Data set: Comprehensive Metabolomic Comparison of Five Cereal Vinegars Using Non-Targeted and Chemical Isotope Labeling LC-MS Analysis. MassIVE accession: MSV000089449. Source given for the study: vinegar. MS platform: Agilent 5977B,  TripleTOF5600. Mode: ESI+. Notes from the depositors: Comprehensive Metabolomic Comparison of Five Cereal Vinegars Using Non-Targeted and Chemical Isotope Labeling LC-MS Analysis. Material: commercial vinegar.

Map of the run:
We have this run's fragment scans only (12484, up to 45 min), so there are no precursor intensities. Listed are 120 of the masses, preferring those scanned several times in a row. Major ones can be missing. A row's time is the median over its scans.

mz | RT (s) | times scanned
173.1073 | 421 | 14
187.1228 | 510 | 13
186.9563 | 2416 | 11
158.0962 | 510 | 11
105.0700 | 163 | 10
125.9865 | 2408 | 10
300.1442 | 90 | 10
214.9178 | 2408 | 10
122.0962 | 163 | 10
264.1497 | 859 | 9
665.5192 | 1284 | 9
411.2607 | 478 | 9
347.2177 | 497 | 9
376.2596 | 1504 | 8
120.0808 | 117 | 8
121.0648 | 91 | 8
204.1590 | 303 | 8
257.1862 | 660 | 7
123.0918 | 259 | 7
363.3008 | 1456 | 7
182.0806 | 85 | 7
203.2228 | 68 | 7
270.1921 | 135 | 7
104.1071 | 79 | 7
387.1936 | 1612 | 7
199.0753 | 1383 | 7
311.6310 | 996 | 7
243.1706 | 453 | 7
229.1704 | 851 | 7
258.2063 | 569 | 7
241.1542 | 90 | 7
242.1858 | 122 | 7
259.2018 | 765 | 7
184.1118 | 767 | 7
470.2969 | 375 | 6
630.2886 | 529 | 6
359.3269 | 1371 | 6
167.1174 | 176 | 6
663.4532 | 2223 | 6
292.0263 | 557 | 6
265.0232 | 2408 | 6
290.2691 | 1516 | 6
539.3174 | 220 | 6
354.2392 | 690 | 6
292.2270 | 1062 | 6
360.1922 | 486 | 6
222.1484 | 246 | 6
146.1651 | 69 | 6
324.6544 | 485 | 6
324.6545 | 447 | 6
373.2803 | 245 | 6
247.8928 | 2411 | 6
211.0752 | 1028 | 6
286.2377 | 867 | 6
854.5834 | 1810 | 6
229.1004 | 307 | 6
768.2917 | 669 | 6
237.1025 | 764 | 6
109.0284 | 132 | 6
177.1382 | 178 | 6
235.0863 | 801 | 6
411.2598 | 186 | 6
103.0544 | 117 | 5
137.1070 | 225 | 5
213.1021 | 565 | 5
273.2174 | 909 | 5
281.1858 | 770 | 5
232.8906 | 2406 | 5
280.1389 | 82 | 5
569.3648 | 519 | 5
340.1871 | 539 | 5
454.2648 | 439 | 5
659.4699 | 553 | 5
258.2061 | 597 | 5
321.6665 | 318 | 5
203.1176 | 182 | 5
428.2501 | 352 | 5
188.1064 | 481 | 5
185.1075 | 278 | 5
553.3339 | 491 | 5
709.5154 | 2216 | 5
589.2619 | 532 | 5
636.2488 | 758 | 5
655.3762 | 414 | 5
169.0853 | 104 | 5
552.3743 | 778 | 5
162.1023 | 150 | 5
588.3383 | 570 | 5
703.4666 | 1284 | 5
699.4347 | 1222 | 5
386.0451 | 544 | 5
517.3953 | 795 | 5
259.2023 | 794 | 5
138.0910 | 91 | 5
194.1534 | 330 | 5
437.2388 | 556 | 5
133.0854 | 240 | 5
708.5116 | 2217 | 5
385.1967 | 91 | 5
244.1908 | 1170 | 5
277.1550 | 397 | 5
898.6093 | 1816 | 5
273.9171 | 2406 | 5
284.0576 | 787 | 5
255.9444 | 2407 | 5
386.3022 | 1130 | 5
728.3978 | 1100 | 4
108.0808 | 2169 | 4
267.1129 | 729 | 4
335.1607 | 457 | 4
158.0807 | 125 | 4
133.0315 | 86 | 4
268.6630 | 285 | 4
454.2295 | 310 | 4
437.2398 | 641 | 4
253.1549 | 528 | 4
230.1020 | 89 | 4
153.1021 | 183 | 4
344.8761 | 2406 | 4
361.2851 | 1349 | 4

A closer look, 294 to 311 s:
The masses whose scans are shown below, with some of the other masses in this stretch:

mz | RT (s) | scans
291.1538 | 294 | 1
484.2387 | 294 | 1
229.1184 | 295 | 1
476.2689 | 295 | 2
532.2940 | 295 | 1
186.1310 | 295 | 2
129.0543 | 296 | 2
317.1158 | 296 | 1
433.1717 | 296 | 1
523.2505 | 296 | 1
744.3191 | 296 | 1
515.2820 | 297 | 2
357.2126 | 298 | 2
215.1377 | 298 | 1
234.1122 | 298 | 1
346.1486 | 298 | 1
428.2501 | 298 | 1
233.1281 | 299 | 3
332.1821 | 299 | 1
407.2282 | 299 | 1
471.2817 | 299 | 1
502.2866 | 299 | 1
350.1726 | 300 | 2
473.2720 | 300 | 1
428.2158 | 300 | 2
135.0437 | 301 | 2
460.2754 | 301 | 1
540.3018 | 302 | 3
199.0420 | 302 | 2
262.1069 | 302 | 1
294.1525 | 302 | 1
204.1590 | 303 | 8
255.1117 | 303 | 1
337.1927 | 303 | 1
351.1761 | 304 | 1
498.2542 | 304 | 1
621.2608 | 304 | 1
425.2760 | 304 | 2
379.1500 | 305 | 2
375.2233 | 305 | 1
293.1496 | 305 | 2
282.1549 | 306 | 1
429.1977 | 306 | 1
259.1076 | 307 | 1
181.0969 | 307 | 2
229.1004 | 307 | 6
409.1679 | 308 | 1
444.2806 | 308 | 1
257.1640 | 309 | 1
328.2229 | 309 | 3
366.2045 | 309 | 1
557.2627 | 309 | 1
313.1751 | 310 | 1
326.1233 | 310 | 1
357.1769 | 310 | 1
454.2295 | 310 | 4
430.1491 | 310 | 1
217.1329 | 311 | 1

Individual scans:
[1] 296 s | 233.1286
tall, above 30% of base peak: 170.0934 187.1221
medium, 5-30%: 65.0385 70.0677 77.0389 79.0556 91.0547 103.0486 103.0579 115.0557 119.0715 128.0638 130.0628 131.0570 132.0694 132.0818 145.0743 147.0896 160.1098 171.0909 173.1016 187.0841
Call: Fragments with one fitting formula: 132.0818 C9H10N+, 91.0547 C7H7+, 77.0389 C6H5+, 65.0385 C5H5+.

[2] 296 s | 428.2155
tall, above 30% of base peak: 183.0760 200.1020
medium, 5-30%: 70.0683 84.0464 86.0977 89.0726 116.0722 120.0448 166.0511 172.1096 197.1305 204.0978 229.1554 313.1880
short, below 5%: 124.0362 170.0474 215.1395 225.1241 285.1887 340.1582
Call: Best ion formula, uncertain: C21H31N3NaO5+. This ion alone may not settle the call.
Fragment ions:
313.1880 C17H26N2NaO2+
204.0978 C7H14N3O4+
183.0760 C8H11N2O3+
172.1096 C10H15NNa+
166.0511 C8H8NO3+
120.0448 C7H6NO+
86.0977 C5H12N+

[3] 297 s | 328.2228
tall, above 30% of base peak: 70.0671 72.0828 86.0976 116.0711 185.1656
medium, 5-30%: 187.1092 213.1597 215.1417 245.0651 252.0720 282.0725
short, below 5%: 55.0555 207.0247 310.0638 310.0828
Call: C16H30N3O4+; most likely C16H29N3O4 as [M+H]+. No structure assigned. Likely class: Carboxylic acids and derivatives.
Ranked candidates for C16H29N3O4 [M+H]+:
Ile-Val-Pro, CCC(C)C(N)C(=O)NC(C(=O)N1CCCC1C(=O)O)C(C)C 10%
Val-Ile-Pro, CCC(C)C(NC(=O)C(N)C(C)C)C(=O)N1CCCC1C(=O)O 8%
Leu-Val-Pro, CC(C)CC(N)C(=O)NC(C(=O)N1CCCC1C(=O)O)C(C)C 6%
Val-Leu-Pro, CC(C)CC(NC(=O)C(N)C(C)C)C(=O)N1CCCC1C(=O)O 4%
other 72%
Fragment ions:
213.1597 C11H21N2O2+
187.1092 C8H15N2O3+
185.1656 C10H21N2O+
116.0711 C5H10NO2+
86.0976 C5H12N+

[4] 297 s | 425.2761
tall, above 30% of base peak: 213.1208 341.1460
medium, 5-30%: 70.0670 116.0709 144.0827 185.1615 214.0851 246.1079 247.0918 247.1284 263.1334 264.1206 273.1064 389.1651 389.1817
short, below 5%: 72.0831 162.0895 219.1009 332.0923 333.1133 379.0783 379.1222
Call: C21H37N4O5+; most likely C21H36N4O5 as [M+H]+. No structure assigned.
Ranked candidates for C21H36N4O5 [M+H]+:
CC(C)CC(N)C(=O)NC(C(=O)N1CCCC1C(=O)N1CCCC1C(=O)O)C(C)C 15%
CC(C)CC(NC(=O)C(N)C(C)C)C(=O)N1CCCC1C(=O)N1CCCC1C(=O)O (in silico) 5%
CCC(C)C(NC(=O)C(N)C(C)C)C(=O)N1CCCC1C(=O)N1CCCC1C(=O)O (in silico) 4%
CCC(C)C(N)C(=O)NC(C(=O)N1CCCC1C(=O)N1CCCC1C(=O)O)C(C)C (in silico) 4%
CC(C)C(N)C(=O)N(C)C(C(=O)N1CCCC1C(=O)N1CCCC1C(=O)O)C(C)C 4%
other 68%
Fragment ions:
263.1334 C9H19N4O5+
247.1284 C10H19N2O5+
246.1079 C9H16N3O5+
219.1009 C13H15O3+
213.1208 C5H17N4O5+
116.0709 C5H10NO2+

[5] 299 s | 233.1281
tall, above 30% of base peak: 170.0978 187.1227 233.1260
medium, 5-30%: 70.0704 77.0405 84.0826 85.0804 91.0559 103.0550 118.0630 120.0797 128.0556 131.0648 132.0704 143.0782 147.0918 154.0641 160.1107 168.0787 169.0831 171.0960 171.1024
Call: Precursor loses CH2O2 to 187.1227. Fragments with one fitting formula: 103.0550 C8H7+.

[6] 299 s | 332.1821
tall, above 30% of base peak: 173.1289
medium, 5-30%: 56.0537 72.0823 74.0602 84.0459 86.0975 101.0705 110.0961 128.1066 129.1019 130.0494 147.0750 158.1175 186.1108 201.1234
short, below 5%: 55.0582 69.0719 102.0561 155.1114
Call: Fragments with one fitting formula: 110.0961 C7H12N+, 101.0705 C4H9N2O+, 86.0975 C5H12N+, 74.0602 C3H8NO+. Often a marker: 86.0975 (leucine or isoleucine immonium); isomers are possible. Tentative formulas, best first: C14H26N3O6+ 0.09.

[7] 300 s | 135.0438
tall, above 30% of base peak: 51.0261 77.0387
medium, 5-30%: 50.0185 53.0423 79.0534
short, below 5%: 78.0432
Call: Composition C8H7O2+; not identified further.
Fragment ions:
79.0534 C6H7+ (loss of C2O2)
77.0387 C6H5+ (loss of C2H2O2)

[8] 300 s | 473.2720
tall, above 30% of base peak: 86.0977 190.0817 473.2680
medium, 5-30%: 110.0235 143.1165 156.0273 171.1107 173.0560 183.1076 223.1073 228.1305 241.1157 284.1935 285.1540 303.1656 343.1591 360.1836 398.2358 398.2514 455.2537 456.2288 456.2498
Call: Best ion formula, uncertain: C20H37N6O7+.
Ranked candidates for C20H36N6O7 [M+H]+:
CC(C)CC(N)C(=O)NCC(=O)NC(CC(C)C)C(=O)NCC(=O)NC(CC(N)=O)C(=O)O (in silico) 10%
other 90%
Fragment ions:
473.2680 precursor
343.1591 C14H23N4O6+
303.1656 C12H23N4O5+
284.1935 C9H26N5O5+
228.1305 C5H18N5O5+
223.1073 C11H15N2O3+
190.0817 C6H12N3O4+
183.1076 C4H15N4O4+
110.0235 C5H4NO2+

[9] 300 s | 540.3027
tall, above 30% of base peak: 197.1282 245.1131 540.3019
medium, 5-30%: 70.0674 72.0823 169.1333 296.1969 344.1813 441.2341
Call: C25H42N5O8+; most likely C25H41N5O8 as [M+H]+. No structure assigned.
Ranked candidates for C25H41N5O8 [M+H]+:
CC(C)C(N)C(=O)N1CCCC1C(=O)NC(C(=O)N1CCCC1C(=O)NC(CCC(=O)O)C(=O)O)C(C)C (in silico) 17%
other 83%
Fragment ions:
540.3019 precursor
441.2341 C20H33N4O7+ (loss of C5H9NO)
344.1813 C15H26N3O6+
296.1969 C15H26N3O3+
245.1131 C10H17N2O5+
197.1282 C10H17N2O2+
169.1333 C9H17N2O+

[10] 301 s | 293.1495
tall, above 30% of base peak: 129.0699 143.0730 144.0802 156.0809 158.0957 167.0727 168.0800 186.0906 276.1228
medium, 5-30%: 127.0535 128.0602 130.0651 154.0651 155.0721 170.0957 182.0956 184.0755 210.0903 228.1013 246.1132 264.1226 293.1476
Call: C15H21N2O4+; most likely C15H20N2O4 as [M+H]+. No structure assigned.
Fragment ions:
293.1476 precursor
276.1228 C15H18NO4+ (loss of NH3)
264.1226 C14H18NO4+ (loss of CH3N)
246.1132 C14H16NO3+ (loss of CH5NO)
228.1013 C14H14NO2+
210.0903 C14H12NO+
186.0906 C12H12NO+
184.0755 C12H10NO+
182.0956 C13H12N+
170.0957 C12H12N+
168.0800 C12H10N+
167.0727 C12H9N+•
158.0957 C11H12N+
156.0809 C11H10N+
155.0721 C11H9N+•
154.0651 C11H8N+
144.0802 C10H10N+
143.0730 C10H9N+•
130.0651 C9H8N+
129.0699 C10H9+
127.0535 C10H7+

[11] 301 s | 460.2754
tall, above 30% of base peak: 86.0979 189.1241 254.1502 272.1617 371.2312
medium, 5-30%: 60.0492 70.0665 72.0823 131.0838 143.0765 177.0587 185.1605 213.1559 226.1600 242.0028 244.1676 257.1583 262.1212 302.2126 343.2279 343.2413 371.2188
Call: Best ion formula, uncertain: C20H38N5O7+.
Fragment ions:
371.2188 C18H31N2O6+ (loss of C2H7N3O)
272.1617 C12H22N3O4+
254.1502 C12H20N3O3+
242.0028 C7H4N3O7+
226.1600 C16H20N+
189.1241 C8H17N2O3+
177.0587 C13H7N+•

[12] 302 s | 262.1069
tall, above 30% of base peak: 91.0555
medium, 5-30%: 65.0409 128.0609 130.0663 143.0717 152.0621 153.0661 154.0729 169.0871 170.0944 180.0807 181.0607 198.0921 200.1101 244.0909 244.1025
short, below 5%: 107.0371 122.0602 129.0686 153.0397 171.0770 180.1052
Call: C14H16NO4+; most likely C14H15NO4 as [M+H]+. No structure assigned.
Fragment ions:
198.0921 C13H12NO+ (loss of CH2O2 + H2O)
180.0807 C13H10N+
169.0871 C9H13O3+ (loss of C5H3NO)
130.0663 C9H8N+
122.0602 C7H8NO+
91.0555 C7H7+

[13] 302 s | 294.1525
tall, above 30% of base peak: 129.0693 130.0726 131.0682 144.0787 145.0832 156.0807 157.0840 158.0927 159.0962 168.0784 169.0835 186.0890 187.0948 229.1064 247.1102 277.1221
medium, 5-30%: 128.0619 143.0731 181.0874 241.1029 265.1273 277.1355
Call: Composition C15H21N2O4+; not identified further. What was isolated is the M+1 isotope of that ion.

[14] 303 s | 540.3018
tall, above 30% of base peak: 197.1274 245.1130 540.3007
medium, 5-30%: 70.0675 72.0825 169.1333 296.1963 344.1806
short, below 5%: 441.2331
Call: C25H42N5O8+; most likely C25H41N5O8 as [M+H]+. No structure assigned.
Ranked candidates for C25H41N5O8 [M+H]+:
CC(C)C(N)C(=O)N1CCCC1C(=O)NC(C(=O)N1CCCC1C(=O)NC(CCC(=O)O)C(=O)O)C(C)C (in silico) 17%
other 83%
Fragment ions:
540.3007 precursor
344.1806 C15H26N3O6+
296.1963 C15H26N3O3+
245.1130 C10H17N2O5+
169.1333 C9H17N2O+

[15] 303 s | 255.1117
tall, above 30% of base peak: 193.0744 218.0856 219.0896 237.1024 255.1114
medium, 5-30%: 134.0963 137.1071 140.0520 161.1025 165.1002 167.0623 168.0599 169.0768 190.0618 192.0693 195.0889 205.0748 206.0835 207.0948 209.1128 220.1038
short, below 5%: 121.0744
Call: Precursor loses H2O to 237.1024, 2 H2O to 219.0896. Fragments with one fitting formula: 137.1071 C8H13N2+, 134.0963 C9H12N+.

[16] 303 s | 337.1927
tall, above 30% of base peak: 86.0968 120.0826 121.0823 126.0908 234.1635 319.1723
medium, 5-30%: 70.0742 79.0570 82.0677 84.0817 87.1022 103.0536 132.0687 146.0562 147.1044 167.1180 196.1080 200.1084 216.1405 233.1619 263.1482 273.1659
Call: Fragments with one fitting formula: 86.0968 C5H12N+, 84.0817 C5H10N+. Often a marker: 86.0968 (leucine or isoleucine immonium); isomers are possible.

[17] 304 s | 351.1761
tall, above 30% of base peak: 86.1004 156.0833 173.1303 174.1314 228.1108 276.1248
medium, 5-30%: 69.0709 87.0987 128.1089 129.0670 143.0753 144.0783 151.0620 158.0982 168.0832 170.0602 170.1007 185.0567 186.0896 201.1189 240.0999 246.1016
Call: C14H28N3O5S+; most likely C14H27N3O5S as [M+H]+. No structure assigned. What was isolated is the M+1 isotope of that ion.

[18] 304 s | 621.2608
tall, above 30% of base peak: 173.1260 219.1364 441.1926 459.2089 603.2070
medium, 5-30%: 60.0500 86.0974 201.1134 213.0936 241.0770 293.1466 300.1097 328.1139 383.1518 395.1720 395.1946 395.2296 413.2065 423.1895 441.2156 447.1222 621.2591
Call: Precursor loses C6H10O5 to 459.2089. Fragments with one fitting formula: 86.0974 C5H12N+.

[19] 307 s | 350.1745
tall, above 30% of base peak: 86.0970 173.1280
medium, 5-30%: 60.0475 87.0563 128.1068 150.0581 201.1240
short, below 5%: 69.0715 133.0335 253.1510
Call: C14H28N3O5S+; most likely C14H27N3O5S as [M+H]+. No structure assigned. Likely class: Carboxylic acids and derivatives.
Ranked candidates for C14H27N3O5S [M+H]+:
Ser-Ile-Met, CCC(C)C(NC(=O)C(N)CO)C(=O)NC(CCSC)C(=O)O 11%
Ser-Leu-Met, CSCCC(NC(=O)C(CC(C)C)NC(=O)C(N)CO)C(=O)O 6%
other 83%
Fragment ions:
201.1240 C9H17N2O3+
173.1280 C8H17N2O2+
150.0581 C5H12NO2S+
128.1068 C7H14NO+
87.0563 C3H7N2O+
86.0970 C5H12N+

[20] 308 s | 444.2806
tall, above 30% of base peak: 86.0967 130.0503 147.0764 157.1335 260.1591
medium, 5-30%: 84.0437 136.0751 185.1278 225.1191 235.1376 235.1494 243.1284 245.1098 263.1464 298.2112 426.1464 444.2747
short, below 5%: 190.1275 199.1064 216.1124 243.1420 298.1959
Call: C20H38N5O6+; most likely C20H37N5O6 as [M+H]+. No structure assigned.
Fragment ions:
298.2112 C15H28N3O3+
260.1591 C11H22N3O4+
243.1284 C6H19N4O6+
225.1191 C6H17N4O5+
216.1124 C12H14N3O+
185.1278 C9H17N2O2+
157.1335 C8H17N2O+
147.0764 C5H11N2O3+
136.0751 C8H10NO+
130.0503 C5H8NO3+
86.0967 C5H12N+
84.0437 C4H6NO+

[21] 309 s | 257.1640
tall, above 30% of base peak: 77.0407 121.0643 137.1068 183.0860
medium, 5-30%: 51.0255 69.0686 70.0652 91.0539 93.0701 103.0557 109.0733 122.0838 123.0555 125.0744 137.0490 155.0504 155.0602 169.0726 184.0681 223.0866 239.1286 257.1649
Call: Fragments with one fitting formula: 93.0701 C7H9+, 91.0539 C7H7+, 70.0652 C4H8N+. Often a marker: 91.0539 (benzyl or tropylium); isomers are possible.

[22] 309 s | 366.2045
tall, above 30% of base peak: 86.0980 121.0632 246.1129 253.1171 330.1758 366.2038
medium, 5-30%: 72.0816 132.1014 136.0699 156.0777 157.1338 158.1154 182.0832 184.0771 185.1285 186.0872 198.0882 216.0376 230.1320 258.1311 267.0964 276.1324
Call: Best ion formula, uncertain: C18H28N3O5+. This spectrum alone may not be enough to confirm it.
Ranked candidates for C18H27N3O5 [M+H]+:
Leu-Ser-Phe, CC(C)CC(N)C(=O)NC(CO)C(=O)NC(Cc1ccccc1)C(=O)O 17%
Ile-Ser-Phe, CCC(C)C(N)C(=O)NC(CO)C(=O)NC(Cc1ccccc1)C(=O)O 6%
other 77%
Fragment ions:
366.2038 precursor
276.1324 C14H18N3O3+ (loss of C4H10O2)
267.0964 C12H15N2O5+ (loss of C6H13N)
253.1171 C12H17N2O4+
246.1129 C14H16NO3+
198.0882 C8H12N3O3+
186.0872 C7H12N3O3+
185.1285 C9H17N2O2+
184.0771 C12H10NO+
182.0832 C12H10N2+•
157.1338 C8H17N2O+
156.0777 C6H10N3O2+
132.1014 C6H14NO2+
121.0632 C6H7N3+•
72.0816 C4H10N+

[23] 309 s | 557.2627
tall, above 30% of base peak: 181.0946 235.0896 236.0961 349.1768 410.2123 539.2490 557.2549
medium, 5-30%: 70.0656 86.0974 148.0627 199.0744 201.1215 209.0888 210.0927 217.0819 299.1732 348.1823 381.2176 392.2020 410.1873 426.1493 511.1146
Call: C24H38N5O10+; most likely C24H37N5O10 as [M+H]+. No structure assigned. Likely class: Polypeptides. What was isolated is the M+1 isotope of that ion.

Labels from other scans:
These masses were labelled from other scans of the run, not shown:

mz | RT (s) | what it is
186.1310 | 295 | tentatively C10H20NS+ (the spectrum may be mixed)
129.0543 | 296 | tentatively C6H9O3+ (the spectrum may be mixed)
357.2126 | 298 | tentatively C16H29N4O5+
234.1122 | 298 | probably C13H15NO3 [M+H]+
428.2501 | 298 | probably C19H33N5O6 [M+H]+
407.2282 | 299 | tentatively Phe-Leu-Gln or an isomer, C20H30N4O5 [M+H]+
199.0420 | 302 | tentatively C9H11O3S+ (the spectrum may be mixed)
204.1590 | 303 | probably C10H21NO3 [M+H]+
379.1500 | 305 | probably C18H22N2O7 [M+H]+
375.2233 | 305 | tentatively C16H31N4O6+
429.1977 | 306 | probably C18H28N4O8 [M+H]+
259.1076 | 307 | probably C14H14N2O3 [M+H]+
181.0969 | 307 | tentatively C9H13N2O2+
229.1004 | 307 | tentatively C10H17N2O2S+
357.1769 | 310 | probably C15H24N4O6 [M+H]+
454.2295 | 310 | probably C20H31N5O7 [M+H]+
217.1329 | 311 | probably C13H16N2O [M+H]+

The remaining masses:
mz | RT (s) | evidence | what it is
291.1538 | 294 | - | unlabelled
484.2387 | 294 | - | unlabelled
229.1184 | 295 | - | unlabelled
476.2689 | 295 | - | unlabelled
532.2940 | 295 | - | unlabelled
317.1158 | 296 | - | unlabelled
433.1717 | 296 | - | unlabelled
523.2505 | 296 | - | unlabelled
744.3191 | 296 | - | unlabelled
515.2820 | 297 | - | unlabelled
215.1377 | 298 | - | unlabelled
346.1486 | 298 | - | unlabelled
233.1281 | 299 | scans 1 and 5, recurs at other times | unlabelled (perhaps background, or a peak's tail)
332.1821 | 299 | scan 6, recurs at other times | unlabelled (perhaps background, or a peak's tail)
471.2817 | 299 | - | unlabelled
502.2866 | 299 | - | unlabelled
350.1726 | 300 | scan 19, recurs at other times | probably C14H27N3O5S [M+H]+ (perhaps background, or a peak's tail)
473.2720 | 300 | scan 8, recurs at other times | tentatively C20H37N6O7+ (perhaps background, or a peak's tail)
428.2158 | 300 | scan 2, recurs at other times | tentatively C21H31N3NaO5+ (perhaps background, or a peak's tail)
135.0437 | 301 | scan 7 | C8H7O2+
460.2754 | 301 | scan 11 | tentatively C20H38N5O7+
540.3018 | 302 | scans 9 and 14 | probably C25H41N5O8 [M+H]+
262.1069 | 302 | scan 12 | probably C14H15NO4 [M+H]+
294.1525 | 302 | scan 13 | perhaps an isotope peak of C15H21N2O4+
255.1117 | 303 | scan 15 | unlabelled
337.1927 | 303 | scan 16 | unlabelled
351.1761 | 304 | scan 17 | perhaps an isotope peak of C14H28N3O5S+
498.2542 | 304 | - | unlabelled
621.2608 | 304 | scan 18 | unlabelled
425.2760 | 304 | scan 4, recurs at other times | probably C21H36N4O5 [M+H]+ (perhaps background, or a peak's tail)
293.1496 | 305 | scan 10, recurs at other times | probably C15H20N2O4 [M+H]+ (perhaps background, or a peak's tail)
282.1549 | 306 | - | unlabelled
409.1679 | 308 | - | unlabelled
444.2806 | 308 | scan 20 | probably C20H37N5O6 [M+H]+
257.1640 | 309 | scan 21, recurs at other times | unlabelled (perhaps background, or a peak's tail)
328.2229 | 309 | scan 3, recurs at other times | probably C16H29N3O4 [M+H]+ (perhaps background, or a peak's tail)
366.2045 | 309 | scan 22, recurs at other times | tentatively C18H28N3O5+ (perhaps background, or a peak's tail)
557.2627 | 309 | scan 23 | perhaps an isotope peak of C24H38N5O10+
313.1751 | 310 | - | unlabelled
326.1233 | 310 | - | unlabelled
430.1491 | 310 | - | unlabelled